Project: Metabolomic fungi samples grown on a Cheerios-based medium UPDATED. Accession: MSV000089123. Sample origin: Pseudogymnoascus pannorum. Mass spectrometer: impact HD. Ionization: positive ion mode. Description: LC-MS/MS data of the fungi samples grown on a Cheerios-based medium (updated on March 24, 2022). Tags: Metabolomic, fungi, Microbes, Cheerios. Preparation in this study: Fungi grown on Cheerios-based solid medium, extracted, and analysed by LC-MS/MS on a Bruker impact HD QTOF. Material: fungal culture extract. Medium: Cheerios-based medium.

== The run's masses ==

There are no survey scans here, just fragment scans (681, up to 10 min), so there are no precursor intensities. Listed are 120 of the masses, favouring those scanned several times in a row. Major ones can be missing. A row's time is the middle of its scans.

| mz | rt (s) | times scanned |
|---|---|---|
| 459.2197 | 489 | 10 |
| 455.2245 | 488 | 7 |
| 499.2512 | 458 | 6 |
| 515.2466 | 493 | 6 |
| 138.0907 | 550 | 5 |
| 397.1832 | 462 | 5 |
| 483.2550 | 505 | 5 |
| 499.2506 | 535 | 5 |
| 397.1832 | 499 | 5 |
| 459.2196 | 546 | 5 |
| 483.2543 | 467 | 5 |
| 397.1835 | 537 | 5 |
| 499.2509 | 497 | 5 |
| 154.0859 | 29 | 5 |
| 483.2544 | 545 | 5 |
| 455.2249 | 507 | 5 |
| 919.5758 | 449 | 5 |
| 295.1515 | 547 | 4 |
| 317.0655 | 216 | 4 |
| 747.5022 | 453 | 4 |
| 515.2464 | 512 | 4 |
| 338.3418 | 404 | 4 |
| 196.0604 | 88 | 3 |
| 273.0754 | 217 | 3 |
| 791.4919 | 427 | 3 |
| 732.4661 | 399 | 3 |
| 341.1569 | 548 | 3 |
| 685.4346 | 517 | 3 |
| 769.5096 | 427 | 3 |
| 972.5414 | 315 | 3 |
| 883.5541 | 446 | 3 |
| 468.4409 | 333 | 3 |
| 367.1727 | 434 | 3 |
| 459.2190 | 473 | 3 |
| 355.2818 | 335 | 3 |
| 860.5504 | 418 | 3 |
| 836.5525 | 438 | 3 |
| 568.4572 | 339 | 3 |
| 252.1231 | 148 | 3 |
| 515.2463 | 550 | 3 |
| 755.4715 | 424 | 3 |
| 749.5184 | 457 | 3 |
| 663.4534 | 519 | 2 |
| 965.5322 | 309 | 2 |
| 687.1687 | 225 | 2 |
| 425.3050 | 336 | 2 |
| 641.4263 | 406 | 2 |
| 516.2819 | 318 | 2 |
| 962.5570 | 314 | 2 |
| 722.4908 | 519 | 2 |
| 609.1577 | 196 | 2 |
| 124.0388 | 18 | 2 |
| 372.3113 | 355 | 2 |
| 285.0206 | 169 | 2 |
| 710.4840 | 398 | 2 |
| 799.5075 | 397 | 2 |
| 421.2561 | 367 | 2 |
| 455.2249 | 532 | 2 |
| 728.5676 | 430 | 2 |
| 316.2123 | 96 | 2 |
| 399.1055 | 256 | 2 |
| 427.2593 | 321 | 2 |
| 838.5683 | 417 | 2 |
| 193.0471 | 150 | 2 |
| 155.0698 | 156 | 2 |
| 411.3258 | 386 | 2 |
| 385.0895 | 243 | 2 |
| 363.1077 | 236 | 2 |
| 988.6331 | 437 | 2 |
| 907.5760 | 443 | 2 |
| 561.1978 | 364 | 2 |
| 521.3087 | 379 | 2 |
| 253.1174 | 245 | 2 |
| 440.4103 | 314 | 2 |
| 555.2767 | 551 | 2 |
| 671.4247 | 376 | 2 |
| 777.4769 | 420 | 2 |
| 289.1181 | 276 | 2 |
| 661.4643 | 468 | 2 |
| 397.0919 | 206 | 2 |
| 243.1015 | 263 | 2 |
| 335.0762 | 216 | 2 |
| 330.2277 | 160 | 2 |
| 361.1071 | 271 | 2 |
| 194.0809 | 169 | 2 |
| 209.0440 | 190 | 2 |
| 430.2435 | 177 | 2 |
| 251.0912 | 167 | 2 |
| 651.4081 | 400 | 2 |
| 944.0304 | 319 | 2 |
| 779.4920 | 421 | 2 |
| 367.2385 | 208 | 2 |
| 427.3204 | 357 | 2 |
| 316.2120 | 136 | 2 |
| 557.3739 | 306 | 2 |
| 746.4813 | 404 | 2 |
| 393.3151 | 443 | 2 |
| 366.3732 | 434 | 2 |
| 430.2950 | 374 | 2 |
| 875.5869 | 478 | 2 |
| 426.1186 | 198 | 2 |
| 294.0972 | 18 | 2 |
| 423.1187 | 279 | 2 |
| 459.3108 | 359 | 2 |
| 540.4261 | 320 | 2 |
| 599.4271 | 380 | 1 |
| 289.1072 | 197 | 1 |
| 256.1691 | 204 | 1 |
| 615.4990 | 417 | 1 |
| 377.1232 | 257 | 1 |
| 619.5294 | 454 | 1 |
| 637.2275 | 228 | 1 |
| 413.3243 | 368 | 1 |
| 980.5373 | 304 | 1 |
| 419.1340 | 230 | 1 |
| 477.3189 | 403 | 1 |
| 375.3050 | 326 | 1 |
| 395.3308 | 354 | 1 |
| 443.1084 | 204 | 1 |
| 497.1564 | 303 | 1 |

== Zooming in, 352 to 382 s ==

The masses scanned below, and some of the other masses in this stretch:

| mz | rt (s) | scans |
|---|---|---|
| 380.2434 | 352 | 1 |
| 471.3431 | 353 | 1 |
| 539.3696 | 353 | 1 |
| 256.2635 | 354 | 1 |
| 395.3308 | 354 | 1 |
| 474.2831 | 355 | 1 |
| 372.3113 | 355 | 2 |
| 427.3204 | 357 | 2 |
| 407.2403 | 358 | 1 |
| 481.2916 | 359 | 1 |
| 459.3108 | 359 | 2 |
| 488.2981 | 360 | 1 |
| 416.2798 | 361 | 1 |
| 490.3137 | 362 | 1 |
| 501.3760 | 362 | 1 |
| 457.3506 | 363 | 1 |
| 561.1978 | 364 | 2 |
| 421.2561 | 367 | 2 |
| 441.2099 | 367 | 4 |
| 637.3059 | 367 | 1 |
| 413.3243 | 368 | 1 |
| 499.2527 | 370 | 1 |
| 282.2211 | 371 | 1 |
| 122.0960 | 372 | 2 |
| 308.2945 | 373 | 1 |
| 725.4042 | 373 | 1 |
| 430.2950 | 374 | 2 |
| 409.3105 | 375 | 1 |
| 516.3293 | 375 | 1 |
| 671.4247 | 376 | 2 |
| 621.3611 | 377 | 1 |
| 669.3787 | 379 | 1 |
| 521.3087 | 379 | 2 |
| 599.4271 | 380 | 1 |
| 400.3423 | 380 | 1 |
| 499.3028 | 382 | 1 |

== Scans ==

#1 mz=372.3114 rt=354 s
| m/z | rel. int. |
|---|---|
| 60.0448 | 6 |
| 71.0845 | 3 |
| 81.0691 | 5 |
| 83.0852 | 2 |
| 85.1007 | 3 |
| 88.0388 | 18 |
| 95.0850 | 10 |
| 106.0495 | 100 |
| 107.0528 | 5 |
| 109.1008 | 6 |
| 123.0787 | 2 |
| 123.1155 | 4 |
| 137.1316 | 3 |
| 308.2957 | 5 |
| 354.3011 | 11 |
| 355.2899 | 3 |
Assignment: Ser-C18:0, C21H41NO4, [M+H]+, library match (level 2). SMILES CCCCCCCCCCCCCCCCCC(=O)NC(CO)C(=O)O Branching and double-bond position are not determined by this spectrum.
Peaks: 81.0691: C6H9+; 83.0852: C6H11+; 85.1007: C6H13+; 88.0388: C3H6NO2+; 95.0850: C7H11+; 106.0495: C3H8NO3+; 109.1008: C8H13+; 123.1155: C9H15+; 137.1316: C10H17+

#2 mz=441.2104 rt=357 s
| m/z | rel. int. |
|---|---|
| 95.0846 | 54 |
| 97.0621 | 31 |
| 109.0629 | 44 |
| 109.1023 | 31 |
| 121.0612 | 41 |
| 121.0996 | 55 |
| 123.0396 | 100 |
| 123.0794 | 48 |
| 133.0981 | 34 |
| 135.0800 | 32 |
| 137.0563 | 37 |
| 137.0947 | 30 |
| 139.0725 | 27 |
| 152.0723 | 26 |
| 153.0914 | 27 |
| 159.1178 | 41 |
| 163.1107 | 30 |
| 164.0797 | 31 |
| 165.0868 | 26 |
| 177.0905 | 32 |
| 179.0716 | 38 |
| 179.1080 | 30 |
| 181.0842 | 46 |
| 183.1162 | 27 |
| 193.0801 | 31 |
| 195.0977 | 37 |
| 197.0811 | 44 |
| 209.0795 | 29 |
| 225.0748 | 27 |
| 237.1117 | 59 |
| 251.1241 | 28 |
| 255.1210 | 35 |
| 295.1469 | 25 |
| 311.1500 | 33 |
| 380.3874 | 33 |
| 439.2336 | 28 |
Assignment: Likely formula C20H34O9 ([M+Na]+, ion C20H34NaO9+). A better scan would help confirm this. (p = 0.71).
Peaks: 95.0846: C7H11+; 97.0621: C4H10NaO+; 109.0629: C5H10NaO+; 121.0612: C6H10NaO+; 135.0800: C9H11O+; 137.0563: C6H10NaO2+; 137.0947: C9H13O+; 139.0725: C6H12NaO2+; 153.0914: C9H13O2+; 163.1107: C11H15O+; 177.0905: C11H13O2+; 183.1162: C14H15+; 195.0977: C9H16NaO3+; 197.0811: C10H13O4+; 209.0795: C11H13O4+; 225.0748: C11H13O5+; 237.1117: C13H17O4+; 251.1241: C12H20NaO4+; 255.1210: C13H19O5+

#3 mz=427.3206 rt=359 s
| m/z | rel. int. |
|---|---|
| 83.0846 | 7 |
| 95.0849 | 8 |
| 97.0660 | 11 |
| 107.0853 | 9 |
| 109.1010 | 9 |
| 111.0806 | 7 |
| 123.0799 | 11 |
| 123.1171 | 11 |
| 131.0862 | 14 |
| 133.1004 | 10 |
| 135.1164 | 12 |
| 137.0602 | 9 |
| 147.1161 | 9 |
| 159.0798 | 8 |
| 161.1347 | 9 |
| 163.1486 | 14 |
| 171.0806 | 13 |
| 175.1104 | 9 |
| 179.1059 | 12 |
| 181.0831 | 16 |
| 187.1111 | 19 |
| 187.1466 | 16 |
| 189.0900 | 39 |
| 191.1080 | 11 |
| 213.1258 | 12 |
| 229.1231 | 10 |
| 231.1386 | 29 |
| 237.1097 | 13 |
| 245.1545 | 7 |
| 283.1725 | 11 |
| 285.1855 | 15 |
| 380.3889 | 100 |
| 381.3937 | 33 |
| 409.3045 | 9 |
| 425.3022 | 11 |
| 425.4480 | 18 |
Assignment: Best ion formula, uncertain: C28H43O3+.

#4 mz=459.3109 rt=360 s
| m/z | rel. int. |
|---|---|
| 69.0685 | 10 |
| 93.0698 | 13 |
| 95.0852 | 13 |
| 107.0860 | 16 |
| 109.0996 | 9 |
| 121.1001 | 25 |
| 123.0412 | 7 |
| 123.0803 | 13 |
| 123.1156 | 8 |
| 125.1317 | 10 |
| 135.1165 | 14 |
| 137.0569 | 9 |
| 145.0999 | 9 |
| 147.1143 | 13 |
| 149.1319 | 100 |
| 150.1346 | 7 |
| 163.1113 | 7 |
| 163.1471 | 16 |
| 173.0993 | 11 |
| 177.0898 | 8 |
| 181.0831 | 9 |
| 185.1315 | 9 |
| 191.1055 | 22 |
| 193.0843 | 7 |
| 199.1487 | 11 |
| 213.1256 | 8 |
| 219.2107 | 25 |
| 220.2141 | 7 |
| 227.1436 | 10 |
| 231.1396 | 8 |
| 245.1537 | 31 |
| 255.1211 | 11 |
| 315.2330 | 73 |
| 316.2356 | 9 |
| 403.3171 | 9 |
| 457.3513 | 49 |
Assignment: Likely formula C28H42O5 ([M+H]+, ion C28H43O5+). (p = 0.83).
Structure candidates for C28H42O5 [M+H]+, most likely first: Chaxine B, CC(C)C(C)C=CC(C)C1CCC2C(=CC(=O)OC3(C)CCC(O)CC3=O)C(=O)CCC21C (31%); other (69%)
Peaks: 93.0698: C7H9+; 95.0852: C7H11+; 107.0860: C8H11+; 121.1001: C9H13+; 123.1156: C9H15+; 125.1317: C9H17+; 135.1165: C10H15+; 145.0999: C11H13+; 149.1319: C11H17+; 163.1113: C11H15O+; 163.1471: C12H19+; 177.0898: C11H13O2+; 185.1315: C14H17+; 191.1055: C12H15O2+; 193.0843: C11H13O3+; 213.1256: C15H17O+; 219.2107: C16H27+; 245.1537: C16H21O2+; 255.1211: C13H19O5+; 403.3171: C26H43O3+ (C2O2 lost)

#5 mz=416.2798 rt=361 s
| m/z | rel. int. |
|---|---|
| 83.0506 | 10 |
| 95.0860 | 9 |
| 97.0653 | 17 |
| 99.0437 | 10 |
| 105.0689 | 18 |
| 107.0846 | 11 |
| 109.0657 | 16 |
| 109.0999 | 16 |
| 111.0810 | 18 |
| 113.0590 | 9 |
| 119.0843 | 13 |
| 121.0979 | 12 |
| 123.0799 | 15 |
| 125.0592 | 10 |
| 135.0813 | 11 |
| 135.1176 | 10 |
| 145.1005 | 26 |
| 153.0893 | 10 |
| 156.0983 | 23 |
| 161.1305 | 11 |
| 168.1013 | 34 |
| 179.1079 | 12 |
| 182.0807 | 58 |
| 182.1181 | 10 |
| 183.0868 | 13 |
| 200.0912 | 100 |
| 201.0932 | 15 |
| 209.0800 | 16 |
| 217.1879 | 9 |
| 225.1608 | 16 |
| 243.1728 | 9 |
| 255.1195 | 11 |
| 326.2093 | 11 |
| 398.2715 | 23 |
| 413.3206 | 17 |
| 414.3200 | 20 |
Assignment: Ion formula C25H38NO4+; adduct and structure open. (p = 0.98).
Peaks: 95.0860: C7H11+; 97.0653: C6H9O+; 99.0437: C5H7O2+; 105.0689: C8H9+; 107.0846: C8H11+; 109.0999: C8H13+; 113.0590: C6H9O2+; 119.0843: C9H11+; 125.0592: C7H9O2+; 145.1005: C11H13+; 168.1013: C9H14NO2+; 182.0807: C9H12NO3+; 200.0912: C9H14NO4+; 209.0800: C11H13O4+; 243.1728: C17H23O+; 326.2093: C21H28NO2+ (C4H10O2 lost)

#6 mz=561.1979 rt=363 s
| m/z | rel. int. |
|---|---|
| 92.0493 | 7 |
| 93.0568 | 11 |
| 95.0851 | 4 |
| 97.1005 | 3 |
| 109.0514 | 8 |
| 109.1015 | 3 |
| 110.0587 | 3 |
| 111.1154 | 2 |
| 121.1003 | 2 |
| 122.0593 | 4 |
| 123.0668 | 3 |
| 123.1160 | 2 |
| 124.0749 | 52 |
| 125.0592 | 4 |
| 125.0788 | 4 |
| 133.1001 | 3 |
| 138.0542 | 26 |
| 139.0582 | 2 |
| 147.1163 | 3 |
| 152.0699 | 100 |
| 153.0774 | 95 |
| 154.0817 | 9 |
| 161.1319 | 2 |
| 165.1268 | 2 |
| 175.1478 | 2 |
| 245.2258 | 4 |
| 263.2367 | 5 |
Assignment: Fragments with one fitting formula: 152.0699 C8H10NO2+, 92.0493 C6H6N+. No confident formula. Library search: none.

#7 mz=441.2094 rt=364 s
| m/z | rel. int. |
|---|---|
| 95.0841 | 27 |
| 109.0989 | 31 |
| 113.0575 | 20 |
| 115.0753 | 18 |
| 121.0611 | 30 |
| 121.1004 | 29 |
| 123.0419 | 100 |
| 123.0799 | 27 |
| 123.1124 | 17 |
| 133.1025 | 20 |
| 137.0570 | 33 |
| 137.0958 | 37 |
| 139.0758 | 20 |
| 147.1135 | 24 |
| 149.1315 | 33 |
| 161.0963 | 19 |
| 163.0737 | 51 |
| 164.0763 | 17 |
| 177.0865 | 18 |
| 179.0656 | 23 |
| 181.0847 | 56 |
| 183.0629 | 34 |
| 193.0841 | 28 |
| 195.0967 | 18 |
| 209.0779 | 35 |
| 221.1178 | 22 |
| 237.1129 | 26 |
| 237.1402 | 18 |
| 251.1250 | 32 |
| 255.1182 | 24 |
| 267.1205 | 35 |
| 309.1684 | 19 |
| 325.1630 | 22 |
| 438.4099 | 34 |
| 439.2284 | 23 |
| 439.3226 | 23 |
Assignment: Likely formula C20H34O9 ([M+Na]+, ion C20H34NaO9+). A better scan would help confirm this. (p = 0.77).
Peaks: 113.0575: C4H10NaO2+; 115.0753: C6H11O2+; 121.0611: C6H10NaO+; 121.1004: C9H13+; 137.0570: C6H10NaO2+; 137.0958: C9H13O+; 139.0758: C8H11O2+; 149.1315: C11H17+; 161.0963: C11H13O+; 181.0847: C10H13O3+; 183.0629: C7H12NaO4+; 209.0779: C9H14NaO4+; 251.1250: C12H20NaO4+; 255.1182: C11H20NaO5+; 309.1684: C17H25O5+; 325.1630: C17H25O6+

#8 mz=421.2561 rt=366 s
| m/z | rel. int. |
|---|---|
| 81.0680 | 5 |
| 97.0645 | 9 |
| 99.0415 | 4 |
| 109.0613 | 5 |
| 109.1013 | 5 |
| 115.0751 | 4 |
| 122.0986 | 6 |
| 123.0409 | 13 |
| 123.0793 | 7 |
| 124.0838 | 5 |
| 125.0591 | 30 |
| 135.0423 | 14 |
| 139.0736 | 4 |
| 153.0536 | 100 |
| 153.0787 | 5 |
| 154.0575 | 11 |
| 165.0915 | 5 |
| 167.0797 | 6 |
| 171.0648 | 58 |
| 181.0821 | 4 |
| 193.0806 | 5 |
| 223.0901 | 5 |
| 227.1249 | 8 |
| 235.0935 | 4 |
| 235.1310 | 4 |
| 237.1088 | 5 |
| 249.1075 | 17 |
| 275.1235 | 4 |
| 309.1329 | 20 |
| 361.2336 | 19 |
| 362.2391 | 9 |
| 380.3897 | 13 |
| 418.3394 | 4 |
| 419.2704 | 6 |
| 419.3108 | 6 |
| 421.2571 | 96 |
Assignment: Precursor loses C2H4O2 to 361.2336. Fragments with one fitting formula: 109.1013 C8H13+, 97.0645 C6H9O+. No confident formula. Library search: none.

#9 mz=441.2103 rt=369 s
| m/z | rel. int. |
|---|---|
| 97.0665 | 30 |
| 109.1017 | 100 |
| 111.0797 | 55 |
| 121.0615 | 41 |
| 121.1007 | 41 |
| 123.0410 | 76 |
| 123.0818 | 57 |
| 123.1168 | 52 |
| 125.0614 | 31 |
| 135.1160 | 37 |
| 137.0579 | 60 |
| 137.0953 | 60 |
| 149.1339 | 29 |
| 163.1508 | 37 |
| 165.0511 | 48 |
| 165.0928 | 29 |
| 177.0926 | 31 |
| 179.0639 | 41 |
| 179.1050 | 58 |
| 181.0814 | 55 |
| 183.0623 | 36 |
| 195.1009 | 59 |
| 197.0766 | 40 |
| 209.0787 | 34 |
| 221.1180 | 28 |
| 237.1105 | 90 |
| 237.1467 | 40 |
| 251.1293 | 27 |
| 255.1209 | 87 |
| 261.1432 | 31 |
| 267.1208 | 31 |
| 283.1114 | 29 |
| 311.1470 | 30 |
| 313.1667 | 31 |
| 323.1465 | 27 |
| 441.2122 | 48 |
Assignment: Likely formula C20H34O9 ([M+Na]+, ion C20H34NaO9+). A better scan would help confirm this. (p = 0.74).
Peaks: 109.1017: C8H13+; 111.0797: C7H11O+; 121.0615: C6H10NaO+; 121.1007: C9H13+; 123.1168: C9H15+; 135.1160: C10H15+; 137.0953: C9H13O+; 165.0511: C7H10NaO3+; 179.1050: C11H15O2+; 183.0623: C7H12NaO4+; 195.1009: C11H15O3+; 209.0787: C9H14NaO4+; 237.1105: C13H17O4+; 237.1467: C14H21O3+; 255.1209: C13H19O5+; 267.1208: C14H19O5+; 311.1470: C16H23O6+; 441.2122: C20H34NaO9+ (precursor)

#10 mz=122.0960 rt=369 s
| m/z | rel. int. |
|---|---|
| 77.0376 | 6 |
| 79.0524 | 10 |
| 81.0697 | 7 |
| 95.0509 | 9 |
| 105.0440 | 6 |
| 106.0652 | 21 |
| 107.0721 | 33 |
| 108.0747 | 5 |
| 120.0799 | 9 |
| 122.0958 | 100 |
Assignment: Ion formula C8H12N+; adduct and structure open. (p = 1.00). Likely class: Pyridines and derivatives.
Peaks: 77.0376: C6H5+ (C2H7N lost); 81.0697: C6H9+ (C2H3N lost); 106.0652: C7H8N+ (CH4 lost); 107.0721: C7H9N+•; 122.0958: C8H12N+ (precursor)

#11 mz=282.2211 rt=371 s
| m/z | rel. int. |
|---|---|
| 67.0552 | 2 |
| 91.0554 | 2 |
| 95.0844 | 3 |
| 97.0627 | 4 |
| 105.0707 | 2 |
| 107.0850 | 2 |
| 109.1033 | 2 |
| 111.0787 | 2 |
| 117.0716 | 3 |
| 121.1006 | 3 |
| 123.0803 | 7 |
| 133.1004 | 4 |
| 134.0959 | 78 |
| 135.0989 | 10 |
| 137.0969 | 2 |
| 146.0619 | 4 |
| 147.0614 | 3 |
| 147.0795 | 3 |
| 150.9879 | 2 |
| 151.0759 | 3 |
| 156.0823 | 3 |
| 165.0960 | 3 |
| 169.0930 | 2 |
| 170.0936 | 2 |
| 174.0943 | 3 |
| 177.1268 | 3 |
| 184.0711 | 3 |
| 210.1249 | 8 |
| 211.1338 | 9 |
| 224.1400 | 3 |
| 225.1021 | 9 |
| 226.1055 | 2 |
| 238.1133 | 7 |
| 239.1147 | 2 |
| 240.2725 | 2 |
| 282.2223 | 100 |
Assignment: Likely formula C20H27N ([M+H]+, ion C20H28N+). (p = 0.93).
Structure candidates for C20H27N [M+H]+, most likely first: DBDPA, CC(C)(C)c1ccc(Nc2ccc(C(C)(C)C)cc2)cc1 (45%); N-phenyl-4-(2,4,4-trimethylpentan-2-yl)aniline, CC(C)(C)CC(C)(C)c1ccc(Nc2ccccc2)cc1 (25%); other (30%)
Peaks: 133.1004: C10H13+; 134.0959: C9H12N+; 211.1338: C15H17N+•; 282.2223: C20H28N+ (precursor)

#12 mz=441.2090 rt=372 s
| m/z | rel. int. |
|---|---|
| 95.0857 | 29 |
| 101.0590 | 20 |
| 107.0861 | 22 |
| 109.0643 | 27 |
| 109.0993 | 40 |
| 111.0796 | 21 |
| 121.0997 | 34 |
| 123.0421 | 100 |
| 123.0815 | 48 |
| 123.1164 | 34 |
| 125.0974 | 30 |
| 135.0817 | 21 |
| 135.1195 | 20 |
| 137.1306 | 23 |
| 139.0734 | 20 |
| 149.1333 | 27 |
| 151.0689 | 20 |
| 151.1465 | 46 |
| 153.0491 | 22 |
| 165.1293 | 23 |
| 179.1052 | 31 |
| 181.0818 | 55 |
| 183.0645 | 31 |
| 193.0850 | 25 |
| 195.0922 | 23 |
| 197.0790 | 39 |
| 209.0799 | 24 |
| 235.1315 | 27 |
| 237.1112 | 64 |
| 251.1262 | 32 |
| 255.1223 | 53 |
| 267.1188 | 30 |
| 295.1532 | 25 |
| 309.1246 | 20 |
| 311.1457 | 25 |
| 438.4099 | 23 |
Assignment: Likely formula C20H34O9 ([M+Na]+, ion C20H34NaO9+). A better scan would help confirm this. (p = 0.81).
Peaks: 95.0857: C7H11+; 101.0590: C5H9O2+; 107.0861: C8H11+; 109.0643: C7H9O+; 111.0796: C7H11O+; 121.0997: C9H13+; 123.1164: C9H15+; 139.0734: C6H12NaO2+; 179.1052: C11H15O2+; 183.0645: C9H11O4+; 193.0850: C11H13O3+; 209.0799: C11H13O4+; 235.1315: C14H19O3+; 237.1112: C13H17O4+; 251.1262: C14H19O4+; 255.1223: C13H19O5+; 267.1188: C12H20NaO5+; 295.1532: C16H23O5+; 311.1457: C14H24NaO6+

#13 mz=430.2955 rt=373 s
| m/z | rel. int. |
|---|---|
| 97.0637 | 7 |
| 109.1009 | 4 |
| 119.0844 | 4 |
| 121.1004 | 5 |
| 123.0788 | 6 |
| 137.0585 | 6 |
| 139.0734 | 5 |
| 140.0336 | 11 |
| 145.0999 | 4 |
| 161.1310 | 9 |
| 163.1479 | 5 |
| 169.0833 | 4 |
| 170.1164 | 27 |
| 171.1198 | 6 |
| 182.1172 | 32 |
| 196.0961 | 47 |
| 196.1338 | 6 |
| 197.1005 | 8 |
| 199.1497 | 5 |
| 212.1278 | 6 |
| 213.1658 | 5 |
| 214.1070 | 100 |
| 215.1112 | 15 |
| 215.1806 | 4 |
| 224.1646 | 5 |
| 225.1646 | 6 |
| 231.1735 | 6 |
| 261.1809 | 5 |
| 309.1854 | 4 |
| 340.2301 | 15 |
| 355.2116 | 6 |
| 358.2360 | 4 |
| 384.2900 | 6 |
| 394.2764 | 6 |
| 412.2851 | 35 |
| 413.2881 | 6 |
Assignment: [M+H]+ of C26H39NO4; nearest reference CCC(C)c1c(O)c(C(=O)C2C3C(C)CC(C)CC3C=CC2C2(C)OC2C)c(O)n1C, or a close isomer.
Peaks: 97.0637: C6H9O+; 119.0844: C9H11+; 121.1004: C9H13+; 140.0336: C6H6NO3+; 145.0999: C11H13+; 161.1310: C12H17+; 163.1479: C12H19+; 170.1164: C9H16NO2+; 182.1172: C10H16NO2+; 196.0961: C10H14NO3+; 214.1070: C10H16NO4+; 224.1646: C13H22NO2+; 231.1735: C16H23O+; 358.2360: C22H32NO3+ (C4H8O lost); 384.2900: C25H38NO2+ (CH2O2 lost); 412.2851: C26H38NO3+ (H2O lost)

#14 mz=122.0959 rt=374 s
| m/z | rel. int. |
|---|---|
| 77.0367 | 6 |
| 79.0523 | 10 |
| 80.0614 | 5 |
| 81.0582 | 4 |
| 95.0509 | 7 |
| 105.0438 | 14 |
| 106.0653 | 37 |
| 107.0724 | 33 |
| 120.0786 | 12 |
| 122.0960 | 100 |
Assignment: Likely formula C8H11N ([M+H]+, ion C8H12N+). A better scan would help confirm this. (p = 0.82).
Structure candidates for C8H11N [M+H]+, most likely first: 2,4,6-Trimethylpyridine, Cc1cc(C)nc(C)c1 (31%); 2,3,6-trimethylpyridine, Cc1ccc(C)c(C)n1 (3%); other (66%)
Peaks: 106.0653: C7H8N+ (CH4 lost); 107.0724: C7H9N+•; 122.0960: C8H12N+ (precursor)

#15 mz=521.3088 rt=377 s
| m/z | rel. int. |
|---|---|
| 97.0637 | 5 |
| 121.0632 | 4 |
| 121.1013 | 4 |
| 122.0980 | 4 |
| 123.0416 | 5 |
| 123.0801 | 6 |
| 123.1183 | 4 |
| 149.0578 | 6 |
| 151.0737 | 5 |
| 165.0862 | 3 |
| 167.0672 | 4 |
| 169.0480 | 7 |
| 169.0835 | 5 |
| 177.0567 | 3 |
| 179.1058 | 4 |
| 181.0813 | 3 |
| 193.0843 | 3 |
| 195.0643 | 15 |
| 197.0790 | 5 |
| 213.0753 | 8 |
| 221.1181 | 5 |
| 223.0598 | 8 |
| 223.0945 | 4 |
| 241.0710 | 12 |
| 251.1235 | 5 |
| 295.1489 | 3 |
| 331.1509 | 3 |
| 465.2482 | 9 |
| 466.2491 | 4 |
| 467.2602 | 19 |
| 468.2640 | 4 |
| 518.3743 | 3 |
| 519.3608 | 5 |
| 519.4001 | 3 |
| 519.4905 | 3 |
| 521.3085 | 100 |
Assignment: Likely formula C27H46O8 ([M+Na]+, ion C27H46NaO8+). A better scan would help confirm this. (p = 0.79).
Peaks: 97.0637: C6H9O+; 121.1013: C9H13+; 167.0672: C7H12NaO3+; 169.0480: C8H9O4+; 169.0835: C7H14NaO3+; 179.1058: C11H15O2+; 193.0843: C11H13O3+; 195.0643: C10H11O4+; 213.0753: C10H13O5+; 223.0598: C11H11O5+; 241.0710: C11H13O6+; 251.1235: C12H20NaO4+; 331.1509: C17H24NaO5+; 521.3085: C27H46NaO8+ (precursor)

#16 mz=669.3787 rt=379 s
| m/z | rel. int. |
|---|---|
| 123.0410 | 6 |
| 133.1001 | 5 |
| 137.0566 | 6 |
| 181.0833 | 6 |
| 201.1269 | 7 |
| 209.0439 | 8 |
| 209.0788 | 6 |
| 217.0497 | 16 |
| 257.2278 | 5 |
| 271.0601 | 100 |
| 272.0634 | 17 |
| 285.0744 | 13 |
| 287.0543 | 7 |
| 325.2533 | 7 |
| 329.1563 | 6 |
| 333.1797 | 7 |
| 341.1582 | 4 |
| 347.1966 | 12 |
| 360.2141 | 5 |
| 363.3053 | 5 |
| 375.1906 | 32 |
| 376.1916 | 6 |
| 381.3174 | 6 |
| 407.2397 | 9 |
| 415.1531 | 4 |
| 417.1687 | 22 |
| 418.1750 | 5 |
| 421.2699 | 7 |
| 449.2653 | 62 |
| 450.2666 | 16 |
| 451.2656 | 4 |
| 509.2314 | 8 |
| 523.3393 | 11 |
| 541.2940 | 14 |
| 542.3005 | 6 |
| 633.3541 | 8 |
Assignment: Candidate ion formulas, none certain: C34H59N2O7P2+ 0.12. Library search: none.

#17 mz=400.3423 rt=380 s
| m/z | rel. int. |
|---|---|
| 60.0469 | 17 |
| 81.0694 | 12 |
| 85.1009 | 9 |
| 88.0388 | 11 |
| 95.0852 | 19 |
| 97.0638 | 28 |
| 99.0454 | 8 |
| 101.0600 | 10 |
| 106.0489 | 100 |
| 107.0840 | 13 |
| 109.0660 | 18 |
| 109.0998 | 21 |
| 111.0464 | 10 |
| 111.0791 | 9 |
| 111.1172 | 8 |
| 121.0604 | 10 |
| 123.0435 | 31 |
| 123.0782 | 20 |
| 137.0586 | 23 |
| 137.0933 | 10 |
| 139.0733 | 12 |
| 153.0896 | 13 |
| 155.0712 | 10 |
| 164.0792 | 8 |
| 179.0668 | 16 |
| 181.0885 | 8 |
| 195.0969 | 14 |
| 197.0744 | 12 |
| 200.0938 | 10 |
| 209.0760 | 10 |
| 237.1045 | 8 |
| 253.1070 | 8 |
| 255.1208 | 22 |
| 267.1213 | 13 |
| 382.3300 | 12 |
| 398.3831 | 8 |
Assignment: Ion formula C23H46NO4+; adduct and structure open. (p = 1.00).
Peaks: 81.0694: C6H9+; 85.1009: C6H13+; 88.0388: C3H6NO2+; 95.0852: C7H11+; 97.0638: C6H9O+; 101.0600: C5H9O2+; 106.0489: C3H8NO3+; 109.0998: C8H13+; 111.0791: C7H11O+; 111.1172: C8H15+; 137.0586: C8H9O2+; 153.0896: C9H13O2+; 382.3300: C23H44NO3+ (H2O lost)

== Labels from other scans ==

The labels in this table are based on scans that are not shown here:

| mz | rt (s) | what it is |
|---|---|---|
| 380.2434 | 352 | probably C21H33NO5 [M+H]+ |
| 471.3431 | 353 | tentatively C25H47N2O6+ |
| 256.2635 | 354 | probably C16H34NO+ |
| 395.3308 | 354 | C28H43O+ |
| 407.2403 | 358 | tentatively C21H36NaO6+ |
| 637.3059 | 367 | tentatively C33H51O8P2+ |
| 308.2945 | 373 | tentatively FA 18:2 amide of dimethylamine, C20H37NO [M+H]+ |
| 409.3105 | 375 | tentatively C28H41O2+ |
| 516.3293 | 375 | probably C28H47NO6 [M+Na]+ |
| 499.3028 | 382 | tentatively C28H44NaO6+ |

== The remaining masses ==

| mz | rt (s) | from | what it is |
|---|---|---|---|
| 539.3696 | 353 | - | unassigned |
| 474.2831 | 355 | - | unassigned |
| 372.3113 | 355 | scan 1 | putatively Ser-C18:0 or an isomer, C21H41NO4 [M+H]+ |
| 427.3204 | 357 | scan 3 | tentatively C28H43O3+ |
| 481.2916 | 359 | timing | probably [M+Na]+ of the molecule that gives 459.3108 (C28H42O5) |
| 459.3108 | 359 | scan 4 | probably C28H42O5 [M+H]+ |
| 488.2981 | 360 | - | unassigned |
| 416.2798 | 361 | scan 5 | C25H38NO4+ |
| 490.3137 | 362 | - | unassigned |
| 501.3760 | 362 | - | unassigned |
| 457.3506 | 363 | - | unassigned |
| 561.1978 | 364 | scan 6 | unassigned |
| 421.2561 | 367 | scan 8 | unassigned |
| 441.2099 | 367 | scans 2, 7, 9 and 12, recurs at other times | probably C20H34O9 [M+Na]+ (perhaps background, or a peak's tail) |
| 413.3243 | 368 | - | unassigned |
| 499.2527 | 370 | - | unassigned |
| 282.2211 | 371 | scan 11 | probably C20H27N [M+H]+ |
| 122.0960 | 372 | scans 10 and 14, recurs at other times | probably C8H11N [M+H]+ (perhaps background, or a peak's tail) |
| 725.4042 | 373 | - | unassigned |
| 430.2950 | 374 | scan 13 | tentatively CCC(C)c1c(O)c(C(=O)C2C3C(C)CC(C)CC3C=CC2C2(C)OC2C)c(O)n1C or an isomer, C26H39NO4 [M+H]+ |
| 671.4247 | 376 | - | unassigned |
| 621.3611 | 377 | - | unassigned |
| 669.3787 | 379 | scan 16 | unassigned |
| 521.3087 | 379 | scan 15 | probably C27H46O8 [M+Na]+ |
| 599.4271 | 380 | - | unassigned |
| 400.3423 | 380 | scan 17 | C23H46NO4+ |

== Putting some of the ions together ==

- At 359 s, 2 masses probably come from one molecule, C28H42O5: 459.3108 [M+H]+ and 481.2916 [M+Na]+.